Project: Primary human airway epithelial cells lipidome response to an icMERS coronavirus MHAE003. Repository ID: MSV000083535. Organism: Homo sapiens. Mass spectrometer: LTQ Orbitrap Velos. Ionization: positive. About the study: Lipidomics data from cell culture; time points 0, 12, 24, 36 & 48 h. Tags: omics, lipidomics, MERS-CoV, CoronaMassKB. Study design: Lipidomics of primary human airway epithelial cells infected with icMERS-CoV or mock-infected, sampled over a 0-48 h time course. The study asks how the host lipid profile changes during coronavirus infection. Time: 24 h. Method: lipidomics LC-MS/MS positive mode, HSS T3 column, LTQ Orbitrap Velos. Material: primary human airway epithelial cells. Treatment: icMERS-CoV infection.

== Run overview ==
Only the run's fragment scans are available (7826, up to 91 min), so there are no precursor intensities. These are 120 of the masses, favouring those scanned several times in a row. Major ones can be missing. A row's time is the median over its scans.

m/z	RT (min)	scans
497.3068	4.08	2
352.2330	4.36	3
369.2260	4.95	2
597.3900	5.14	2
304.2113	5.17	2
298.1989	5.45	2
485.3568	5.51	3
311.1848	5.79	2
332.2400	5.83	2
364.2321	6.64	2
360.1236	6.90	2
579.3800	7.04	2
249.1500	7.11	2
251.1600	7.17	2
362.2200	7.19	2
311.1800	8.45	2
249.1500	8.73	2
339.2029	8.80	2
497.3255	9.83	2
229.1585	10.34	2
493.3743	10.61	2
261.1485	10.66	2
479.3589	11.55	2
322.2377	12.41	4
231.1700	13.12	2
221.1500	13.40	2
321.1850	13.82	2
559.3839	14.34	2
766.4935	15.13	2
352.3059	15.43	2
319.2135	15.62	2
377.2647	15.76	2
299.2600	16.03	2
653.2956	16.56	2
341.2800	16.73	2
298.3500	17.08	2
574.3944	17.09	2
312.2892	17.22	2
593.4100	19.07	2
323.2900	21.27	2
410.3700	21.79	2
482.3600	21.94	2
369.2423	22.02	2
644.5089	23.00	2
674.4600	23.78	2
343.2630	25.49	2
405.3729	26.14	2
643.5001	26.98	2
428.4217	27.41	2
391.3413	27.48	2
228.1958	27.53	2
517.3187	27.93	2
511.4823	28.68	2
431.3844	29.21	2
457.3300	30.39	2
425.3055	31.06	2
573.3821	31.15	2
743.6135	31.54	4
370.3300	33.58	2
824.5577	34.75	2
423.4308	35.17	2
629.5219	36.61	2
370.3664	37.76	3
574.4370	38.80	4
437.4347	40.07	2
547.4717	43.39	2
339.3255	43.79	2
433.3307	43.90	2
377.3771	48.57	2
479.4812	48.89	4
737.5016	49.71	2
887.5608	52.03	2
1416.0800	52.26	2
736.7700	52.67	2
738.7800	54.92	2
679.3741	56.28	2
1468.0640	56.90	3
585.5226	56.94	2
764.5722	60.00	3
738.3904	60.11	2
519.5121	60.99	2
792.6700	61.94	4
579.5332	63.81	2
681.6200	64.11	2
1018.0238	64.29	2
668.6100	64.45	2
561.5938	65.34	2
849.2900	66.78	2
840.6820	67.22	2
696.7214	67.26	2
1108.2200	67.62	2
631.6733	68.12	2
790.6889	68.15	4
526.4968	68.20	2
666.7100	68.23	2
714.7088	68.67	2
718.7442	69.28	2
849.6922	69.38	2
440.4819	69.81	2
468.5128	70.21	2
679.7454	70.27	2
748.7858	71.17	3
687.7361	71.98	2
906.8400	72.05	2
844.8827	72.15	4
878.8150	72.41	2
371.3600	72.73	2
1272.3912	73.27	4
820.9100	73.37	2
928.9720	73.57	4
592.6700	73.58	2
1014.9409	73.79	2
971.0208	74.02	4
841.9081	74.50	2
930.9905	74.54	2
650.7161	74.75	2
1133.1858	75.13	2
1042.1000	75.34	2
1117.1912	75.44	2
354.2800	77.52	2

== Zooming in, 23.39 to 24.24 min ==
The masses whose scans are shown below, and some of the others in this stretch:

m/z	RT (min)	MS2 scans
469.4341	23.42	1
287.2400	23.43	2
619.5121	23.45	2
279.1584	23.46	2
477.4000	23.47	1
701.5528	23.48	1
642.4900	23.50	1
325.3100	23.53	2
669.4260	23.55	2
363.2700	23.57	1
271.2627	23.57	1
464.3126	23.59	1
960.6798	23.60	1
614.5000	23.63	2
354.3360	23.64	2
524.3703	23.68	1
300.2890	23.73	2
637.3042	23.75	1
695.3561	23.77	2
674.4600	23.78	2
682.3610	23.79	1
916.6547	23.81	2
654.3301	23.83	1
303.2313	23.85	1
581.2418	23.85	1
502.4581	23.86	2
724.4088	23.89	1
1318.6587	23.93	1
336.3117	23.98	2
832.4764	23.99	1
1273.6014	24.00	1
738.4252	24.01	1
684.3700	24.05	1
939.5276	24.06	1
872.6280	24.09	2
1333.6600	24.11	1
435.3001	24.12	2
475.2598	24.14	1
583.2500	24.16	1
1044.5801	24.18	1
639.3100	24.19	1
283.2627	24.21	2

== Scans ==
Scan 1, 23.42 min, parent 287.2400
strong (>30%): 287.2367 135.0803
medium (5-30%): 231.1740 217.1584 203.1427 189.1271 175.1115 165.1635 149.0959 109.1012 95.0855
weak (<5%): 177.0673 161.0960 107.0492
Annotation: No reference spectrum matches. Candidate ion formulas, none certain: C17H35OS+ 0.19.

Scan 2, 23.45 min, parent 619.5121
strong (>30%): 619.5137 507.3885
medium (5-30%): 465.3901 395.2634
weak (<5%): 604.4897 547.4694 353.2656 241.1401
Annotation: Likely inorganic or metal-containing ion. This scan alone may not settle the call.

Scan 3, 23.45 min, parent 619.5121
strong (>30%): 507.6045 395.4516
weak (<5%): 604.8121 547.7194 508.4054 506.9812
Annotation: Likely inorganic or metal-containing ion.

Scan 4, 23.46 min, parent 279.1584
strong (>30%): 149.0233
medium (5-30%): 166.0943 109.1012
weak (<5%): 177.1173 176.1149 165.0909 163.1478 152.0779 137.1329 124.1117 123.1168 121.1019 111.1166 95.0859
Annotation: [M+H]+ of C16H22O4; a weak lead is Dibutyl phthalate, CCCCOC(=O)c1ccccc1C(=O)OCCCC or something close to it. Likely class: Benzene and substituted derivatives.
Assigned peaks: 109.1012: C8H13+ | 149.0233: C8H5O3+

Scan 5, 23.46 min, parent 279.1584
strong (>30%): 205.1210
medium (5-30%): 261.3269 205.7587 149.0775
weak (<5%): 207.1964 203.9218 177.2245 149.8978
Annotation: Tentative composition C16H23O4+. This scan alone may not settle the call.

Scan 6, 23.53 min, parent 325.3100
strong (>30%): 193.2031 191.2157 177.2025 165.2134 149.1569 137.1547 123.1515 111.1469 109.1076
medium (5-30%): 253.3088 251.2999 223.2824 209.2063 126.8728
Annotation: Composition C21H41O2+; not identified further. This scan alone may not settle the call. Much of the strong signal is not assigned to this ion.

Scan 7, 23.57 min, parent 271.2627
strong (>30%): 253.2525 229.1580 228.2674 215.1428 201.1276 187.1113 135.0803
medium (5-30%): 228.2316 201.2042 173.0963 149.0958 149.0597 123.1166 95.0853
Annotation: Composition C17H35O2+; not identified further.

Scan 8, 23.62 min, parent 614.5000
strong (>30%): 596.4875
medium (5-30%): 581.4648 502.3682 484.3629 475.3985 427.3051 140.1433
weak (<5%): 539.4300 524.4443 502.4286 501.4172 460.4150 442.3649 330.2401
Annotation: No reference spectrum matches. Candidate ion formulas, none certain: C35H68NO7+ 0.75. If right, neutral C35H67NO7, [M+H]+. If C35H68NO7+: fragments: 596.4875 C35H66NO6+, 539.4300 C32H59O6+, 484.3629 C27H50NO6+, 475.3985 C27H55O6+, 427.3051 C24H43O6+, 140.1433 C9H18N+.

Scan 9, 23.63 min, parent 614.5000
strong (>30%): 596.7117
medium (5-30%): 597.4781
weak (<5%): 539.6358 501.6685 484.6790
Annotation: Likely inorganic or metal-containing ion.

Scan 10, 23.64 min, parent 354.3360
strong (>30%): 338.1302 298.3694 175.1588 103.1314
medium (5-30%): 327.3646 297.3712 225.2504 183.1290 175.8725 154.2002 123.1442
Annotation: Tentative composition C22H44NO2+. Much of the strong signal is not assigned to this ion.

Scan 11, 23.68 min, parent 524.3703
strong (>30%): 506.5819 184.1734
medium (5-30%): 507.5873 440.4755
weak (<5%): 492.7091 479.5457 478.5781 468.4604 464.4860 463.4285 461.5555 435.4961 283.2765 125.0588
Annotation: Tentative composition C26H55NO7P+. Much of the strong signal is not assigned to this ion.

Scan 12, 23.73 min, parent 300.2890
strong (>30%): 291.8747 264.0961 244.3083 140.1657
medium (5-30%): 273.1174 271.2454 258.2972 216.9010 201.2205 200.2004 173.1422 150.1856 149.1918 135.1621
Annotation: Composition C18H38NO2+; not identified further. Much of the strong signal is not assigned to this ion.

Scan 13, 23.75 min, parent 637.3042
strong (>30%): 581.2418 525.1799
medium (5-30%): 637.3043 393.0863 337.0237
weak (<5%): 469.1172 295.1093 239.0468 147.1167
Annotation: Tentative composition C33H51O8P2+. Another ion of the same compound would help confirm this.
Assigned peaks: 337.0237: C11H15O8P2+ | 393.0863: C15H23O8P2+ | 469.1172: C21H27O8P2+ | 525.1799: C25H35O8P2+ | 581.2418: C29H43O8P2+ (C4H8 lost) | 637.3043: C33H51O8P2+ (precursor)

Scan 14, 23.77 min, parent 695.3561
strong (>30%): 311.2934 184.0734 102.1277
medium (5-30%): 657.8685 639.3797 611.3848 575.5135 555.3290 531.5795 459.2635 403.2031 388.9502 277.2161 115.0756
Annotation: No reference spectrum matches. No formula scored well. Small ions: 115.0756 C6H11O2+, 102.1277 C6H16N+.

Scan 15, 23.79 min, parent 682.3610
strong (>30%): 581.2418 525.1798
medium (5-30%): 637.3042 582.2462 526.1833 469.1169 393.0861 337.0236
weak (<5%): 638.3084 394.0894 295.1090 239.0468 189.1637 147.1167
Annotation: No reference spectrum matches. Candidate ion formulas, none certain: C35H56NO10S+ 0.08. Mass differences fit C2H7N to 637.3042.

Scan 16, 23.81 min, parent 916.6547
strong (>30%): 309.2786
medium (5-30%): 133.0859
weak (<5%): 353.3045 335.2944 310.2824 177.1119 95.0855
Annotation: [M+NH4]+ of C46H90O16; probably CCCCCCCCC=CCCCCCCCC(=O)OCCOCCOCCOCCOCCOCCOCCOCCOCCOCCOCCOCCOCCOCCO or a near isomer. This scan alone may not settle the call.
Assigned peaks: 133.0859: C6H13O3+ | 309.2786: C20H37O2+

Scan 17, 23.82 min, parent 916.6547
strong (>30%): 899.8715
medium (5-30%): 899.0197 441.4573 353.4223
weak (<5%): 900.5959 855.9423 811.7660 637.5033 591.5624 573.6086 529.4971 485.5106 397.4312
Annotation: Tentative composition C46H94NO16+. This scan alone may not settle the call. Much of the strong signal is not assigned to this ion.

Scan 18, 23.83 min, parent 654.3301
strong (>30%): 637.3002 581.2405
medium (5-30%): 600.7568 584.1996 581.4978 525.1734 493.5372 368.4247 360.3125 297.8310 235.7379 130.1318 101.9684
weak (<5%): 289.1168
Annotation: Likely formula C33H50O8P2 ([M+NH4]+, ion C33H54NO8P2+). This scan alone may not settle the call.
Candidates for C33H50O8P2 [M+NH4]+, with the chance of each: 28% CC(C)(C)c1ccc(OP2(=O)OCC3(CO2)COP(=O)(Oc2ccc(C(C)(C)C)cc2C(C)(C)C)OC3)c(C(C)(C)C)c1 | 72% other
Assigned peaks: 360.3125: C20H42NO4+ | 581.2405: C29H43O8P2+ (C4H11N lost)

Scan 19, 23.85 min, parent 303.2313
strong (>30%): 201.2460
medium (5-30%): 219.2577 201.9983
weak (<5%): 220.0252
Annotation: Tentative composition C20H31O2+. Much of the strong signal is not assigned to this ion.

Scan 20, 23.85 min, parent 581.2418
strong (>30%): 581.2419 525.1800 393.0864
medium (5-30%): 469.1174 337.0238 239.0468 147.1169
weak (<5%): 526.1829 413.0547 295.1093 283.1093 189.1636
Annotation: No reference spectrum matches. Candidate ion formulas, none certain: C38H33N2O4+ 0.08. Mass differences fit C4H8 to 525.1800. Small ions: 147.1169 C11H15+.

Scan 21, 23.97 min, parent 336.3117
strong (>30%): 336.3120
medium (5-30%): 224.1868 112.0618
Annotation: [M+H]+ of C19H37N5; best candidate, uncertain: CC(C)(C)CC(C)(C)Nc1ncnc(NC(C)(C)CC(C)(C)C)n1. Likely class: Triazines.
Candidates for C19H37N5 [M+H]+, with the chance of each: 51% CC(C)(C)CC(C)(C)Nc1ncnc(NC(C)(C)CC(C)(C)C)n1 | 6% 2-N,4-N-bis(2-ethylhexyl)-1,3,5-triazine-2,4-diamine, CCCCC(CC)CNc1ncnc(NCC(CC)CCCC)n1 | 3% CCC(C)(C)C(C)(C)Nc1ncnc(NC(C)(C)C(C)(C)CC)n1 | 40% other
Assigned peaks: 224.1868: C11H22N5+ | 336.3120: C19H38N5+ (precursor)

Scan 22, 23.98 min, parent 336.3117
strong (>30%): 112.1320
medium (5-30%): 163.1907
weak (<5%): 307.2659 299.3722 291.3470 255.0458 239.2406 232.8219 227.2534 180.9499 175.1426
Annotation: Composition C19H38N5+; not identified further. This scan alone may not settle the call. Much of the strong signal is not assigned to this ion.

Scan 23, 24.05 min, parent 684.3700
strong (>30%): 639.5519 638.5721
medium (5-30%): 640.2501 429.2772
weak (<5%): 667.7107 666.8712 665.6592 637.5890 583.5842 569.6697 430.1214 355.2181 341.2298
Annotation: Likely siloxane background ion. This scan alone may not settle the call.

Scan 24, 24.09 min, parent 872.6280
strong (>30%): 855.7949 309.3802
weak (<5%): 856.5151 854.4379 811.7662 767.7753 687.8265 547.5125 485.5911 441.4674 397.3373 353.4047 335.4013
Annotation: Composition C44H90NO15+; not identified further. This scan alone may not settle the call. Much of the strong signal is not assigned to this ion.

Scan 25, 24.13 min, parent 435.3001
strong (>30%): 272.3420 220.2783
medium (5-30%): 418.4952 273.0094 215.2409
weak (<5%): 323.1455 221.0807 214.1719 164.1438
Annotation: Composition C28H39N2O2+; not identified further. This scan alone may not settle the call. Much of the strong signal is not assigned to this ion.

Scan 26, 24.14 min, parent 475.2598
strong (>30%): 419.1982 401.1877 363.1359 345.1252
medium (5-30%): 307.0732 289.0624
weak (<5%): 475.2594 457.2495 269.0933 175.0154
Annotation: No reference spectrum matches. Candidate ion formulas, none certain: C27H40O5P+ 0.51; C29H35N2O4+ 0.14. If right, neutral C27H39O5P, [M+H]+. If C27H40O5P+: assigned ions: 419.1982 C23H32O5P+, 401.1877 C23H30O4P+, 363.1359 C19H24O5P+, 345.1252 C19H22O4P+, 307.0732 C15H16O5P+, 289.0624 C15H14O4P+. Mass differences fit C4H8 to 419.1982.

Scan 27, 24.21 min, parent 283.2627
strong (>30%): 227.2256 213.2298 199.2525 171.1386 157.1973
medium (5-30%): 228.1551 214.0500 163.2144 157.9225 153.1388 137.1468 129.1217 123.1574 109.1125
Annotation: Tentative composition C18H35O2+. Much of the strong signal is not assigned to this ion.

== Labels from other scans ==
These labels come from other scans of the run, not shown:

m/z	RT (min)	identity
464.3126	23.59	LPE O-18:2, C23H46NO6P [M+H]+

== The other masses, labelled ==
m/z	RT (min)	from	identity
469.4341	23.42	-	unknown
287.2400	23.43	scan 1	unknown
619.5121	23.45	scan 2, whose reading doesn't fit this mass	unknown
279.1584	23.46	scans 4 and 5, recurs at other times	tentatively Dibutyl phthalate or an isomer, C16H22O4 [M+H]+, usually a lab contaminant (perhaps background, or a peak's tail)
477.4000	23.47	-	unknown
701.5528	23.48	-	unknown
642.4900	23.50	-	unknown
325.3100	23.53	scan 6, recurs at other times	probably C21H41O2+ (the spectrum may be mixed) (perhaps background, or a peak's tail)
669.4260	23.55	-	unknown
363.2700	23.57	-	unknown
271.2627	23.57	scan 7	probably C17H35O2+
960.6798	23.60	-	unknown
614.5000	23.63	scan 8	unknown
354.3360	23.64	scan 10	tentatively C22H44NO2+ (the spectrum may be mixed)
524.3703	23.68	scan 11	tentatively C26H55NO7P+ (the spectrum may be mixed)
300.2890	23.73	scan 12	probably C18H38NO2+ (the spectrum may be mixed)
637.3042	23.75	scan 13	tentatively C33H51O8P2+
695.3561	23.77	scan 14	unknown
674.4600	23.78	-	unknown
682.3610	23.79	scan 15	unknown
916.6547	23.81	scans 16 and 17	likely CCCCCCCCC=CCCCCCCCC(=O)OCCOCCOCCOCCOCCOCCOCCOCCOCCOCCOCCOCCOCCOCCO or an isomer, C46H90O16 [M+NH4]+, usually a lab contaminant
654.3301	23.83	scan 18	probably C33H50O8P2 [M+NH4]+
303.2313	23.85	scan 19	tentatively C20H31O2+ (the spectrum may be mixed)
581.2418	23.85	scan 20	unknown
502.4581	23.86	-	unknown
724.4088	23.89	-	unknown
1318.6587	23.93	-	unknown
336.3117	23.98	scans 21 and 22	tentatively CC(C)(C)CC(C)(C)Nc1ncnc(NC(C)(C)CC(C)(C)C)n1, C19H37N5 [M+H]+, usually a lab contaminant
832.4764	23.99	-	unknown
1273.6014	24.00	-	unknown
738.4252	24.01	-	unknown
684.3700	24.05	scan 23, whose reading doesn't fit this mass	unknown
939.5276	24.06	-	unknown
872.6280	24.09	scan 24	probably C44H90NO15+ (the spectrum may be mixed)
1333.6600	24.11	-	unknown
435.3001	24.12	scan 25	probably C28H39N2O2+ (the spectrum may be mixed)
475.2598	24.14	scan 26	unknown
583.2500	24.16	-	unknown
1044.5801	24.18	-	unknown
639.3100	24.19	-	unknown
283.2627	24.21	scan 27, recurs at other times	tentatively C18H35O2+ (the spectrum may be mixed) (perhaps background, or a peak's tail)